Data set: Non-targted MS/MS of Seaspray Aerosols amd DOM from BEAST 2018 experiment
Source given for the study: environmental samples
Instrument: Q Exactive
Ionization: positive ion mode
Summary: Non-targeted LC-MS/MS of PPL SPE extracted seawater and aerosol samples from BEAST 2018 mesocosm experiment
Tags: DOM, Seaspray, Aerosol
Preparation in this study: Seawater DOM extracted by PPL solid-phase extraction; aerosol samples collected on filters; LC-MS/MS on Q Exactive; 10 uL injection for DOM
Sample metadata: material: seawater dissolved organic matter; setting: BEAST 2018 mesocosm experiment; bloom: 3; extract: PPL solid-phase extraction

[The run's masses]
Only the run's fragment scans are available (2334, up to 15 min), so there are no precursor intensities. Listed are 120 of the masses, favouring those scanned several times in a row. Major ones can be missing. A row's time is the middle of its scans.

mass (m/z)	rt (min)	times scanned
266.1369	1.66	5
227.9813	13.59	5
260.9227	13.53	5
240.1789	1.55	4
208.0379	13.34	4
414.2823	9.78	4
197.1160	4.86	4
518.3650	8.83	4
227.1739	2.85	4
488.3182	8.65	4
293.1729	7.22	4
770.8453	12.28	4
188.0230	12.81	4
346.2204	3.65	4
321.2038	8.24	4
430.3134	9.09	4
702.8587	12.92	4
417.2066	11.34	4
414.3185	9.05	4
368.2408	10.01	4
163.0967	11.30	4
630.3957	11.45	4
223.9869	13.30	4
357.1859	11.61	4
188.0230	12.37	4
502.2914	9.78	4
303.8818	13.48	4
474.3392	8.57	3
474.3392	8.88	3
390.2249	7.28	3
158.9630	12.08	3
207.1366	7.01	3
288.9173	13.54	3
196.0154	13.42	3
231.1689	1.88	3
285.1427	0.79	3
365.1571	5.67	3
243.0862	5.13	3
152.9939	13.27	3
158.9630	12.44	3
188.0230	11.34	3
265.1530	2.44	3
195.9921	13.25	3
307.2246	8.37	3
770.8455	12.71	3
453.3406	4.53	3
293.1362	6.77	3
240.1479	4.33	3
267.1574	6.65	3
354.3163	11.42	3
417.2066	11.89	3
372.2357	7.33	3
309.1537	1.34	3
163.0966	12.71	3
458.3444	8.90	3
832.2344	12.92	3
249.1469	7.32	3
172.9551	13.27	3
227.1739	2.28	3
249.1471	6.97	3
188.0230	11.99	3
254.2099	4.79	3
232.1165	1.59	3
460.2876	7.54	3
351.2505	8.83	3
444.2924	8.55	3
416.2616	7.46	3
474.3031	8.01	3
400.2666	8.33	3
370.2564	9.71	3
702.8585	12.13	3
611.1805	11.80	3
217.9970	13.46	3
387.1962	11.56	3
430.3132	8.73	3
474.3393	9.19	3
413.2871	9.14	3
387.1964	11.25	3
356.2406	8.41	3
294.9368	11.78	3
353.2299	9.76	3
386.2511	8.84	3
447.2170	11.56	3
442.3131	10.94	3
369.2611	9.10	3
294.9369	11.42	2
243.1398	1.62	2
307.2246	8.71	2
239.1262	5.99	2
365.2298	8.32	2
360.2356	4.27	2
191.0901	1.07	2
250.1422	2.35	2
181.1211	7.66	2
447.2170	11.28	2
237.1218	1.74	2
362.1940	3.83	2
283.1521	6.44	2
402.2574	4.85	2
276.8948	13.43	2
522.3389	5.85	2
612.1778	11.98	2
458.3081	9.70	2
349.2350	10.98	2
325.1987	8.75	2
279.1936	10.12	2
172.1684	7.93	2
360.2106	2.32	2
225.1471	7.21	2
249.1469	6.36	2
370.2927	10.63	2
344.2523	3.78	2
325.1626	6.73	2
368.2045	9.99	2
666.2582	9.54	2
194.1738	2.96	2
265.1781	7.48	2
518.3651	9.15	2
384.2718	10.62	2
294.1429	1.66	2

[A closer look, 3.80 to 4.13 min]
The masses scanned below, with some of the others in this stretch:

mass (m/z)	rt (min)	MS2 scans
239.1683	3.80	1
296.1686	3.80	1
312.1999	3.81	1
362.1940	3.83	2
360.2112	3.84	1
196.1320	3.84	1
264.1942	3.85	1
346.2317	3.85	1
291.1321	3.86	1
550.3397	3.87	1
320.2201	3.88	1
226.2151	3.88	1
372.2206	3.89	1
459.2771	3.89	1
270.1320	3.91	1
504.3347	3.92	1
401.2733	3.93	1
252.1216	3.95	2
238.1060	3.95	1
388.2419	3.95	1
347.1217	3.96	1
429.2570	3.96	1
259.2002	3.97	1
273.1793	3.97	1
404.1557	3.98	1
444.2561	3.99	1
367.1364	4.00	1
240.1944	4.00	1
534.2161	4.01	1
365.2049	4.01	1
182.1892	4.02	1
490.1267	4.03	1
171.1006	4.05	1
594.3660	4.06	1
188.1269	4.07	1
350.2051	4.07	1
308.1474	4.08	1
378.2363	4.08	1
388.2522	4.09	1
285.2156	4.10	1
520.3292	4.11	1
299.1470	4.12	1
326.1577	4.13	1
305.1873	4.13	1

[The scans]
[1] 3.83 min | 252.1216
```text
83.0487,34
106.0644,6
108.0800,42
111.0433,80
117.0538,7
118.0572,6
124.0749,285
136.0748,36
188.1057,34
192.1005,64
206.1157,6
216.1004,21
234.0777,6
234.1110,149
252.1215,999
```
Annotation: Ion formula C13H18NO4+; adduct and structure open.
Peaks:
- 252.1215 C13H18NO4+ (precursor)
- 234.1110 C13H16NO3+ (loss of H2O)
- 216.1004 C13H14NO2+ (loss of 2 H2O)
- 192.1005 C11H14NO2+ (loss of C2H4O2)
- 188.1057 C12H14NO+ (loss of CH2O2 + H2O)
- 136.0748 C8H10NO+
- 124.0749 C7H10NO+
- 111.0433 C6H7O2+
- 108.0800 C7H10N+
- 83.0487 C5H7O+

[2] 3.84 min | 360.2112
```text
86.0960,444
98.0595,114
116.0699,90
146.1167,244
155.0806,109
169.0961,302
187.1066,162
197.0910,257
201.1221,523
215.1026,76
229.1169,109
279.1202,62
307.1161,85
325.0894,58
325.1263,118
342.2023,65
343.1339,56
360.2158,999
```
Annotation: Fragments with one fitting formula: 169.0961 C8H13N2O2+, 155.0806 C7H11N2O2+, 146.1167 C7H16NO2+, 116.0699 C5H10NO2+, 98.0595 C5H8NO+, 86.0960 C5H12N+. Possible markers: 86.0960 (leucine or isoleucine immonium). Formula candidates: C16H30N3O6+, score 0.39.

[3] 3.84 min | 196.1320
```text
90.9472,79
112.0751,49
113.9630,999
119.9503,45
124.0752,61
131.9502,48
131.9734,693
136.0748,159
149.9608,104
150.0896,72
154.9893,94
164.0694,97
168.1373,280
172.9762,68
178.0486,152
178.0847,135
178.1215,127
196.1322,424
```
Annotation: Best ion formula, uncertain: C11H18NO2+. Another ion of the same compound would help confirm this. Much of the strong signal is not assigned to this ion.

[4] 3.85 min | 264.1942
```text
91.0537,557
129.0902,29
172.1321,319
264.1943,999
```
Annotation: Ion formula C16H26NO2+; adduct and structure open.
Peaks:
- 264.1943 C16H26NO2+ (precursor)
- 172.1321 C9H18NO2+ (loss of C7H8)
- 129.0902 C7H13O2+
- 91.0537 C7H7+

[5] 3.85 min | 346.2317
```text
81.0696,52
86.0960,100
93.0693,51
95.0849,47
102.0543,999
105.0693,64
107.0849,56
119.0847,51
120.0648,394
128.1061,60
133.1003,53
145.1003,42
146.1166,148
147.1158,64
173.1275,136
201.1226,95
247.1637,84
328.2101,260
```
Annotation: Fragments with one fitting formula: 173.1275 C8H17N2O2+, 147.1158 C11H15+, 146.1166 C7H16NO2+, 133.1003 C10H13+, 128.1061 C7H14NO+, 120.0648 C4H10NO3+, 119.0847 C9H11+, 107.0849 C8H11+, 105.0693 C8H9+, 102.0543 C4H8NO2+, 93.0693 C7H9+, 86.0960 C5H12N+, 81.0696 C6H9+. Formula candidates: C16H32N3O5+, score 0.17.

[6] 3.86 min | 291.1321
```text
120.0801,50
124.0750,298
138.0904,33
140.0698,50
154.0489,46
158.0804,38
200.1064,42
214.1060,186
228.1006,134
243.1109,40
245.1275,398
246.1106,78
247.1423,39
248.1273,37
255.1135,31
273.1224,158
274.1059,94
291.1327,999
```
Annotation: Ion formula C15H19N2O4+; adduct and structure open.
Peaks:
- 291.1327 C15H19N2O4+ (precursor)
- 274.1059 C15H16NO4+ (loss of NH3)
- 273.1224 C15H17N2O3+ (loss of H2O)
- 248.1273 C14H18NO3+ (loss of HNCO)
- 247.1423 C14H19N2O2+ (loss of CO2)
- 246.1106 C14H16NO3+ (loss of CH3NO)
- 245.1275 C14H17N2O2+ (loss of CH2O2)
- 243.1109 C14H15N2O2+ (loss of CH4O2)
- 228.1006 C14H14NO2+ (loss of CH5NO2)
- 214.1060 C10H16NO4+ (loss of C5H3N)
- 200.1064 C13H14NO+ (loss of C2H5NO3)
- 158.0804 C7H12NO3+
- 154.0489 C7H8NO3+
- 140.0698 C7H10NO2+
- 138.0904 C8H12NO+
- 124.0750 C7H10NO+
- 120.0801 C8H10N+

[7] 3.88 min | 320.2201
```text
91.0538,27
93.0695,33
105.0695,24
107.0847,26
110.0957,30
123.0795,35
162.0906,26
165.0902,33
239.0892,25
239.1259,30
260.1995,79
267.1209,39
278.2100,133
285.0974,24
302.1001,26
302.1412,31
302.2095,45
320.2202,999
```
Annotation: Ion formula C19H30NO3+; adduct and structure open.
Peaks:
- 320.2202 C19H30NO3+ (precursor)
- 302.2095 C19H28NO2+ (loss of H2O)
- 278.2100 C17H28NO2+ (loss of C2H2O)
- 260.1995 C17H26NO+ (loss of C2H4O2)
- 165.0902 C10H13O2+
- 162.0906 C10H12NO+
- 123.0795 C8H11O+
- 110.0957 C7H12N+
- 107.0847 C8H11+
- 105.0695 C8H9+
- 93.0695 C7H9+
- 91.0538 C7H7+

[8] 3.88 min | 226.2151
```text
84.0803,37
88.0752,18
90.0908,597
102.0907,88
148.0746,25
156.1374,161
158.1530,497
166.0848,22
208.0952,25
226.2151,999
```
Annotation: Ion formula C14H28NO+; adduct and structure open.
Peaks:
- 226.2151 C14H28NO+ (precursor)
- 158.1530 C9H20NO+ (loss of C5H8)
- 156.1374 C9H18NO+ (loss of C5H10)
- 102.0907 C5H12NO+
- 90.0908 C4H12NO+
- 84.0803 C5H10N+

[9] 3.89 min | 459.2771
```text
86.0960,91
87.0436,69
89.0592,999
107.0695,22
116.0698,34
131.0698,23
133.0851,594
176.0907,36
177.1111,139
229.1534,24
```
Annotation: Likely decaethylene glycol, OCCOCCOCCOCCOCCOCCOCCOCCOCCOCCO (C20H42O11, [M+H]+). Likely class: Organooxygen compounds.
Peaks:
- 177.1111 C8H17O4+ (piece *CCOCCOCCOCCO)
- 133.0851 C6H13O3+ (piece *CCOCCOCCO)
- 89.0592 C4H9O2+ (piece *CCOCCO)
- 87.0436 C4H7O2+
Ranked candidates for C20H42O11 [M+H]+:
- decaethylene glycol, OCCOCCOCCOCCOCCOCCOCCOCCOCCOCCO, p=76%
- other, p=24%

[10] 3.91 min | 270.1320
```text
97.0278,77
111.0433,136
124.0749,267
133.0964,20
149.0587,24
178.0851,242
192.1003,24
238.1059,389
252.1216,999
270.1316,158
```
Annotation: C13H20NO5+; most likely C13H19NO5 as [M+H]+. No structure assigned.
Peaks:
- 270.1316 C13H20NO5+ (precursor)
- 252.1216 C13H18NO4+ (loss of H2O)
- 238.1059 C12H16NO4+ (loss of CH4O)
- 178.0851 C10H12NO2+ (loss of C3H8O3)
- 124.0749 C7H10NO+
- 111.0433 C6H7O2+
- 97.0278 C5H5O2+

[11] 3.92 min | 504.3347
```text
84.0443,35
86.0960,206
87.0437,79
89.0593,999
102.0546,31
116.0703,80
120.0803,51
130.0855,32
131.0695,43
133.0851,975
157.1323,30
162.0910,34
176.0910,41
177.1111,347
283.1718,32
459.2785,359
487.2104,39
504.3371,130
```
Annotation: Ion formula C22H50NO11+; adduct and structure open. Likely class: Organooxygen compounds.
Peaks:
- 504.3371 C22H50NO11+ (precursor)
- 177.1111 C8H17O4+
- 176.0910 C7H14NO4+
- 133.0851 C6H13O3+
- 131.0695 C6H11O3+
- 89.0593 C4H9O2+
- 87.0437 C4H7O2+

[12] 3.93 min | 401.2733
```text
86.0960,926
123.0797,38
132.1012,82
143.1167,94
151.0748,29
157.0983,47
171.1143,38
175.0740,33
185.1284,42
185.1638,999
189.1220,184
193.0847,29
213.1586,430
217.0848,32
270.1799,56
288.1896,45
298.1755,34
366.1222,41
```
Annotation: C19H37N4O5+; most likely C19H36N4O5 as [M+H]+. No structure assigned. Likely class: Polypeptides.
Peaks:
- 288.1896 C13H26N3O4+
- 270.1799 C13H24N3O3+
- 213.1586 C11H21N2O2+
- 189.1220 C8H17N2O3+
- 185.1638 C10H21N2O+
- 143.1167 C7H15N2O+
- 132.1012 C6H14NO2+
- 86.0960 C5H12N+

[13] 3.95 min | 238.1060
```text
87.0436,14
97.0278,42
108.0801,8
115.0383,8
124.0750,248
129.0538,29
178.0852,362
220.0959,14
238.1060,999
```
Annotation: Ion formula C12H16NO4+; adduct and structure open.
Peaks:
- 238.1060 C12H16NO4+ (precursor)
- 178.0852 C10H12NO2+ (loss of C2H4O2)
- 129.0538 C6H9O3+
- 124.0750 C7H10NO+
- 97.0278 C5H5O2+

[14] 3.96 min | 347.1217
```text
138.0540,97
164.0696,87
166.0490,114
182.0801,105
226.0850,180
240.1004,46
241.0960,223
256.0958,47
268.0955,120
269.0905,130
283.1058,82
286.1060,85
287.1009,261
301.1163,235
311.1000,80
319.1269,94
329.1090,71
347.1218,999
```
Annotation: C17H19N2O6+; most likely C17H18N2O6 as [M+H]+. No structure assigned.
Peaks:
- 347.1218 C17H19N2O6+ (precursor)
- 319.1269 C16H19N2O5+ (loss of CO)
- 311.1000 C17H15N2O4+ (loss of 2 H2O)
- 301.1163 C16H17N2O4+ (loss of CH2O2)
- 287.1009 C15H15N2O4+ (loss of C2H4O2)
- 286.1060 C16H16NO4+ (loss of CH3NO2)
- 283.1058 C16H15N2O3+ (loss of CH2O2 + H2O)
- 269.0905 C15H13N2O3+ (loss of C2H6O3)
- 268.0955 C16H14NO3+ (loss of CH5NO3)
- 256.0958 C15H14NO3+ (loss of C2H5NO3)
- 241.0960 C14H13N2O2+
- 240.1004 C15H14NO2+
- 226.0850 C14H12NO2+
- 182.0801 C9H12NO3+
- 166.0490 C8H8NO3+
- 164.0696 C9H10NO2+
- 138.0540 C7H8NO2+

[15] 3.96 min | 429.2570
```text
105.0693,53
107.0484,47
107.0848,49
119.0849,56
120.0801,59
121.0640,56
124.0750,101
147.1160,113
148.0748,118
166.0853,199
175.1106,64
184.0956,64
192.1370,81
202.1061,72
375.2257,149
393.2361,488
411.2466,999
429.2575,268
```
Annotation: C21H37N2O7+; most likely C21H36N2O7 as [M+H]+. No structure assigned.
Peaks:
- 429.2575 C21H37N2O7+ (precursor)
- 411.2466 C21H35N2O6+ (loss of H2O)
- 393.2361 C21H33N2O5+ (loss of 2 H2O)
- 375.2257 C21H31N2O4+ (loss of 3 H2O)
- 202.1061 C9H16NO4+
- 192.1370 C12H18NO+
- 184.0956 C9H14NO3+
- 175.1106 C12H15O+
- 166.0853 C9H12NO2+
- 148.0748 C9H10NO+
- 147.1160 C11H15+
- 124.0750 C7H10NO+
- 121.0640 C8H9O+
- 120.0801 C8H10N+
- 119.0849 C9H11+
- 107.0848 C8H11+
- 107.0484 C7H7O+
- 105.0693 C8H9+

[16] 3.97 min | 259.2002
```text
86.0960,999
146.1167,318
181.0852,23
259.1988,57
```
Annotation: Tentatively Leu-leu-ome, COC(=O)C(CC(C)C)NC(=O)C(N)CC(C)C or a related isomer (C13H26N2O3, [M+H]+). Likely class: Carboxylic acids and derivatives.
Peaks:
- 259.1988 C13H27N2O3+ (precursor)
- 146.1167 C7H16NO2+
- 86.0960 C5H12N+

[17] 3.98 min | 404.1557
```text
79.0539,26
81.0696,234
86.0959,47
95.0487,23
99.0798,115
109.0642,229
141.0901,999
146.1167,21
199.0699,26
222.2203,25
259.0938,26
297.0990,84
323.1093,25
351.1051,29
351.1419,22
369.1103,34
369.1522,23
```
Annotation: Fragments with one fitting formula: 141.0901 C8H13O2+, 109.0642 C7H9O+, 99.0798 C6H11O+, 81.0696 C6H9+. Formula candidates: C17H27ClN3O6+, score 0.12.

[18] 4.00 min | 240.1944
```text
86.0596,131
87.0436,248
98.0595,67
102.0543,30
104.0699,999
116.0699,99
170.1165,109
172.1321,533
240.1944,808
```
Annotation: Ion formula C14H26NO2+; adduct and structure open.
Peaks:
- 240.1944 C14H26NO2+ (precursor)
- 172.1321 C9H18NO2+ (loss of C5H8)
- 170.1165 C9H16NO2+ (loss of C5H10)
- 116.0699 C5H10NO2+
- 104.0699 C4H10NO2+
- 98.0595 C5H8NO+
- 87.0436 C4H7O2+
- 86.0596 C4H8NO+

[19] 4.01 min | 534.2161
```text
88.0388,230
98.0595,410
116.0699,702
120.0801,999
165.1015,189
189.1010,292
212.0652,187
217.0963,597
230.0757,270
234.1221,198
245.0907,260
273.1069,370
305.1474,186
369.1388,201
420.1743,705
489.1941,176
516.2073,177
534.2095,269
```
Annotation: C24H32N5O9+; most likely C24H31N5O9 as [M+H]+. No structure assigned.
Peaks:
- 489.1941 C23H29N4O8+ (loss of CH3NO)
- 420.1743 C20H26N3O7+
- 369.1388 C15H21N4O7+
- 305.1474 C16H21N2O4+
- 273.1069 C11H17N2O6+
- 245.0907 C13H13N2O3+
- 234.1221 C12H16N3O2+
- 230.0757 C8H12N3O5+
- 217.0963 C12H13N2O2+
- 212.0652 C8H10N3O4+
- 189.1010 C11H13N2O+
- 165.1015 C9H13N2O+
- 120.0801 C8H10N+
- 116.0699 C5H10NO2+
- 98.0595 C5H8NO+
- 88.0388 C3H6NO2+

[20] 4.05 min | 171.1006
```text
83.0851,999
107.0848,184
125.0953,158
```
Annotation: Ion formula C9H15O3+; adduct and structure open. Likely class: Lactones.
Peaks:
- 125.0953 C8H13O+ (loss of CH2O2)
- 107.0848 C8H11+ (loss of CH2O2 + H2O)
- 83.0851 C6H11+ (loss of C3H4O3)

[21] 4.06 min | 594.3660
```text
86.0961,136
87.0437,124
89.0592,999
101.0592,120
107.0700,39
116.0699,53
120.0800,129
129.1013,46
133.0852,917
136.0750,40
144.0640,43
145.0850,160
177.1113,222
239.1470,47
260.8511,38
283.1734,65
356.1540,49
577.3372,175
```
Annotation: C25H56NO14+; most likely C25H52O14 as [M+NH4]+. No structure assigned. Likely class: Glycerolipids.
Peaks:
- 283.1734 C12H27O7+
- 239.1470 C10H23O6+
- 177.1113 C8H17O4+
- 145.0850 C7H13O3+
- 133.0852 C6H13O3+
- 101.0592 C5H9O2+
- 89.0592 C4H9O2+
- 87.0437 C4H7O2+
Ranked candidates for C25H52O14 [M+NH4]+:
- OCCOCCOCCOCCOCCOCCOCC(O)COCCOCCOCCOCCOCCO (in silico), p=7%
- OCCOCCOCCOCCOCCOCCOCCOCCOCCOCCOCCOCC(O)CO (in silico), p=5%
- COC(O)COCCOCCOCCOCCOCCOCCOCCOCCOCCOCCOCCO, p=4%
- OCCOCCOCCOCCOCCOCCOCCOCC(O)COCCOCCOCCOCCO (in silico), p=3%
- other, p=81%

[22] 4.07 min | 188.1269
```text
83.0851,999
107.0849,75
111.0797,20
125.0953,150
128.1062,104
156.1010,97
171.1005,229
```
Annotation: C9H18NO3+; most likely C9H14O3 as [M+NH4]+. No structure assigned.
Peaks:
- 171.1005 C9H15O3+ (loss of NH3)
- 156.1010 C8H14NO2+ (loss of CH4O)
- 125.0953 C8H13O+ (loss of CH5NO2)
- 107.0849 C8H11+
- 83.0851 C6H11+

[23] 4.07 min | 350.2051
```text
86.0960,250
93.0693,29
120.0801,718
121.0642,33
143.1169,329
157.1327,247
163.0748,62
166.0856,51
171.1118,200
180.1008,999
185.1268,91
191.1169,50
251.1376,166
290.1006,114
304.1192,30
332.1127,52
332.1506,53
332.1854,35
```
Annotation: C18H28N3O4+; most likely C18H27N3O4 as [M+H]+. No structure assigned.
Peaks:
- 251.1376 C13H19N2O3+ (loss of C5H9NO)
- 191.1169 C11H15N2O+
- 185.1268 C9H17N2O2+
- 180.1008 C10H14NO2+
- 171.1118 C8H15N2O2+
- 166.0856 C9H12NO2+
- 163.0748 C10H11O2+
- 157.1327 C8H17N2O+
- 143.1169 C7H15N2O+
- 120.0801 C8H10N+
- 86.0960 C5H12N+

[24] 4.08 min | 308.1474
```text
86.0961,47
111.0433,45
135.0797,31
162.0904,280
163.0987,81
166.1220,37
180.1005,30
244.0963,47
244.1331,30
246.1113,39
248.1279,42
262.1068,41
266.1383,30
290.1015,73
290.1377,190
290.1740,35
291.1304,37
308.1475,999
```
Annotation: Ion formula C16H22NO5+; adduct and structure open.
Peaks:
- 308.1475 C16H22NO5+ (precursor)
- 290.1377 C16H20NO4+ (loss of H2O)
- 246.1113 C14H16NO3+ (loss of C2H6O2)
- 180.1005 C10H14NO2+
- 166.1220 C10H16NO+
- 163.0987 C10H13NO+•
- 162.0904 C10H12NO+
- 135.0797 C9H11O+
- 111.0433 C6H7O2+
- 86.0961 C5H12N+

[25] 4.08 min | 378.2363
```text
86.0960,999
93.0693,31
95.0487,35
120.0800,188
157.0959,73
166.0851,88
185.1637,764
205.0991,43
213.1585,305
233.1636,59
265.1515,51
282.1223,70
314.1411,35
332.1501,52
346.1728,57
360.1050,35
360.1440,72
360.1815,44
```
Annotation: Tentatively Ile-Val-Phe, CCC(C)C(N)C(=O)NC(C(=O)NC(Cc1ccccc1)C(=O)O)C(C)C or a related isomer (C20H31N3O4, [M+H]+). Likely class: Polypeptides.
Peaks:
- 233.1636 C14H21N2O+
- 213.1585 C11H21N2O2+
- 205.0991 C16H13+
- 185.1637 C10H21N2O+
- 166.0851 C9H12NO2+
- 157.0959 C7H13N2O2+
- 120.0800 C8H10N+
- 86.0960 C5H12N+
Ranked candidates for C20H31N3O4 [M+H]+:
- Ile-Val-Phe, CCC(C)C(N)C(=O)NC(C(=O)NC(Cc1ccccc1)C(=O)O)C(C)C, p=12%
- Leu-Val-Phe, CC(C)CC(N)C(=O)NC(C(=O)NC(Cc1ccccc1)C(=O)O)C(C)C, p=10%
- Val-Leu-Phe, CC(C)CC(NC(=O)C(N)C(C)C)C(=O)NC(Cc1ccccc1)C(=O)O, p=7%
- Val-Ile-Phe, CCC(C)C(NC(=O)C(N)C(C)C)C(=O)NC(Cc1ccccc1)C(=O)O, p=6%
- other, p=65%

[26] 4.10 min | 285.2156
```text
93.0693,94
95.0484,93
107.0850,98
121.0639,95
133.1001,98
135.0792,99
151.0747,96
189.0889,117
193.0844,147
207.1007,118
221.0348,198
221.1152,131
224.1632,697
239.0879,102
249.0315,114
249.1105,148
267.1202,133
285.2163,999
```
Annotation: Formula candidates: C15H29N2O3+, score 0.64. If right, neutral C15H28N2O3, [M+H]+. If C15H29N2O3+: fragment formulas: 224.1632 C13H22NO2+, 151.0747 C9H11O2+, 135.0792 C9H11O+, 133.1001 C10H13+, 121.0639 C8H9O+, 107.0850 C8H11+, 95.0484 C6H7O+, 93.0693 C7H9+.

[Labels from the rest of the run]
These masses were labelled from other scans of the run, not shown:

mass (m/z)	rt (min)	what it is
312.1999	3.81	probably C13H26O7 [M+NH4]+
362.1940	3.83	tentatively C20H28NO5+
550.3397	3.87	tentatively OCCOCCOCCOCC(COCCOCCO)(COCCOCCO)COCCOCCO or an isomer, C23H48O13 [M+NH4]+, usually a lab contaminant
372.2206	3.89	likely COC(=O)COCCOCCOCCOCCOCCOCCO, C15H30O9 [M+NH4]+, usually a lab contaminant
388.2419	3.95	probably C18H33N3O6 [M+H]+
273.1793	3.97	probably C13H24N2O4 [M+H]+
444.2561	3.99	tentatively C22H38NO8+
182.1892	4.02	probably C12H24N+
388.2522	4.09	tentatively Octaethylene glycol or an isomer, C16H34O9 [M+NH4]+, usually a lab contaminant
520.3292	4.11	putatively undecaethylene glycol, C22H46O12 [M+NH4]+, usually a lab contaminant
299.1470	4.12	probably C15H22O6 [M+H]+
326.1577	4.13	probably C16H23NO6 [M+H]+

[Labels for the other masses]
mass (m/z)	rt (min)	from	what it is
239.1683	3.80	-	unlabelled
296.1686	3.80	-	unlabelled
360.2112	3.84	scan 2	unlabelled
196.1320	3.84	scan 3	tentatively C11H18NO2+ (the spectrum may be mixed)
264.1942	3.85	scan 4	C16H26NO2+
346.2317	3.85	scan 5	unlabelled
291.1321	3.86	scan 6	C15H19N2O4+
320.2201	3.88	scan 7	C19H30NO3+
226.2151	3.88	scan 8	C14H28NO+
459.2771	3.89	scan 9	likely decaethylene glycol, C20H42O11 [M+H]+, usually a lab contaminant
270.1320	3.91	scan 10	probably C13H19NO5 [M+H]+
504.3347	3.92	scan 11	C22H50NO11+, in a PEG-type series, so probably a contaminant
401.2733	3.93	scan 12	probably C19H36N4O5 [M+H]+
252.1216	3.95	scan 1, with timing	probably [M+H-H2O]+ of the molecule that gives 270.1320 (C13H19NO5)
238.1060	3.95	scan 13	C12H16NO4+
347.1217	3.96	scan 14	probably C17H18N2O6 [M+H]+
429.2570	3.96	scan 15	probably C21H36N2O7 [M+H]+
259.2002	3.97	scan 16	tentatively Leu-leu-ome or an isomer, C13H26N2O3 [M+H]+
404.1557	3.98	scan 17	unlabelled
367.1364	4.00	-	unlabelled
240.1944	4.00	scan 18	C14H26NO2+
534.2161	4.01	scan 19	probably C24H31N5O9 [M+H]+
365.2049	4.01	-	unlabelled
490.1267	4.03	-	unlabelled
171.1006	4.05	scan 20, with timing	probably [M+H]+ of the molecule that gives 188.1269 (C9H14O3)
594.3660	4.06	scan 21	probably C25H52O14 [M+NH4]+, in a PEG-type series, so probably a contaminant
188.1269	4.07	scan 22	probably C9H14O3 [M+NH4]+
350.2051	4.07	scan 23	probably C18H27N3O4 [M+H]+
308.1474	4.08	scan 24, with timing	probably [M+H-H2O]+ of the molecule that gives 326.1577 (C16H23NO6)
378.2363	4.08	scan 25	tentatively Ile-Val-Phe or an isomer, C20H31N3O4 [M+H]+
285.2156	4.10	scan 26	unlabelled
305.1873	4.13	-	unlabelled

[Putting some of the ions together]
- At 3.91 min, 2 masses probably come from one molecule, C13H19NO5: 270.1320 [M+H]+ and 252.1216 [M+H-H2O]+.
- At 4.07 min, 2 masses probably come from one molecule, C9H14O3: 188.1269 [M+NH4]+ and 171.1006 [M+H]+.
- At 4.13 min, 2 masses probably come from one molecule, C16H23NO6: 326.1577 [M+H]+ and 308.1474 [M+H-H2O]+.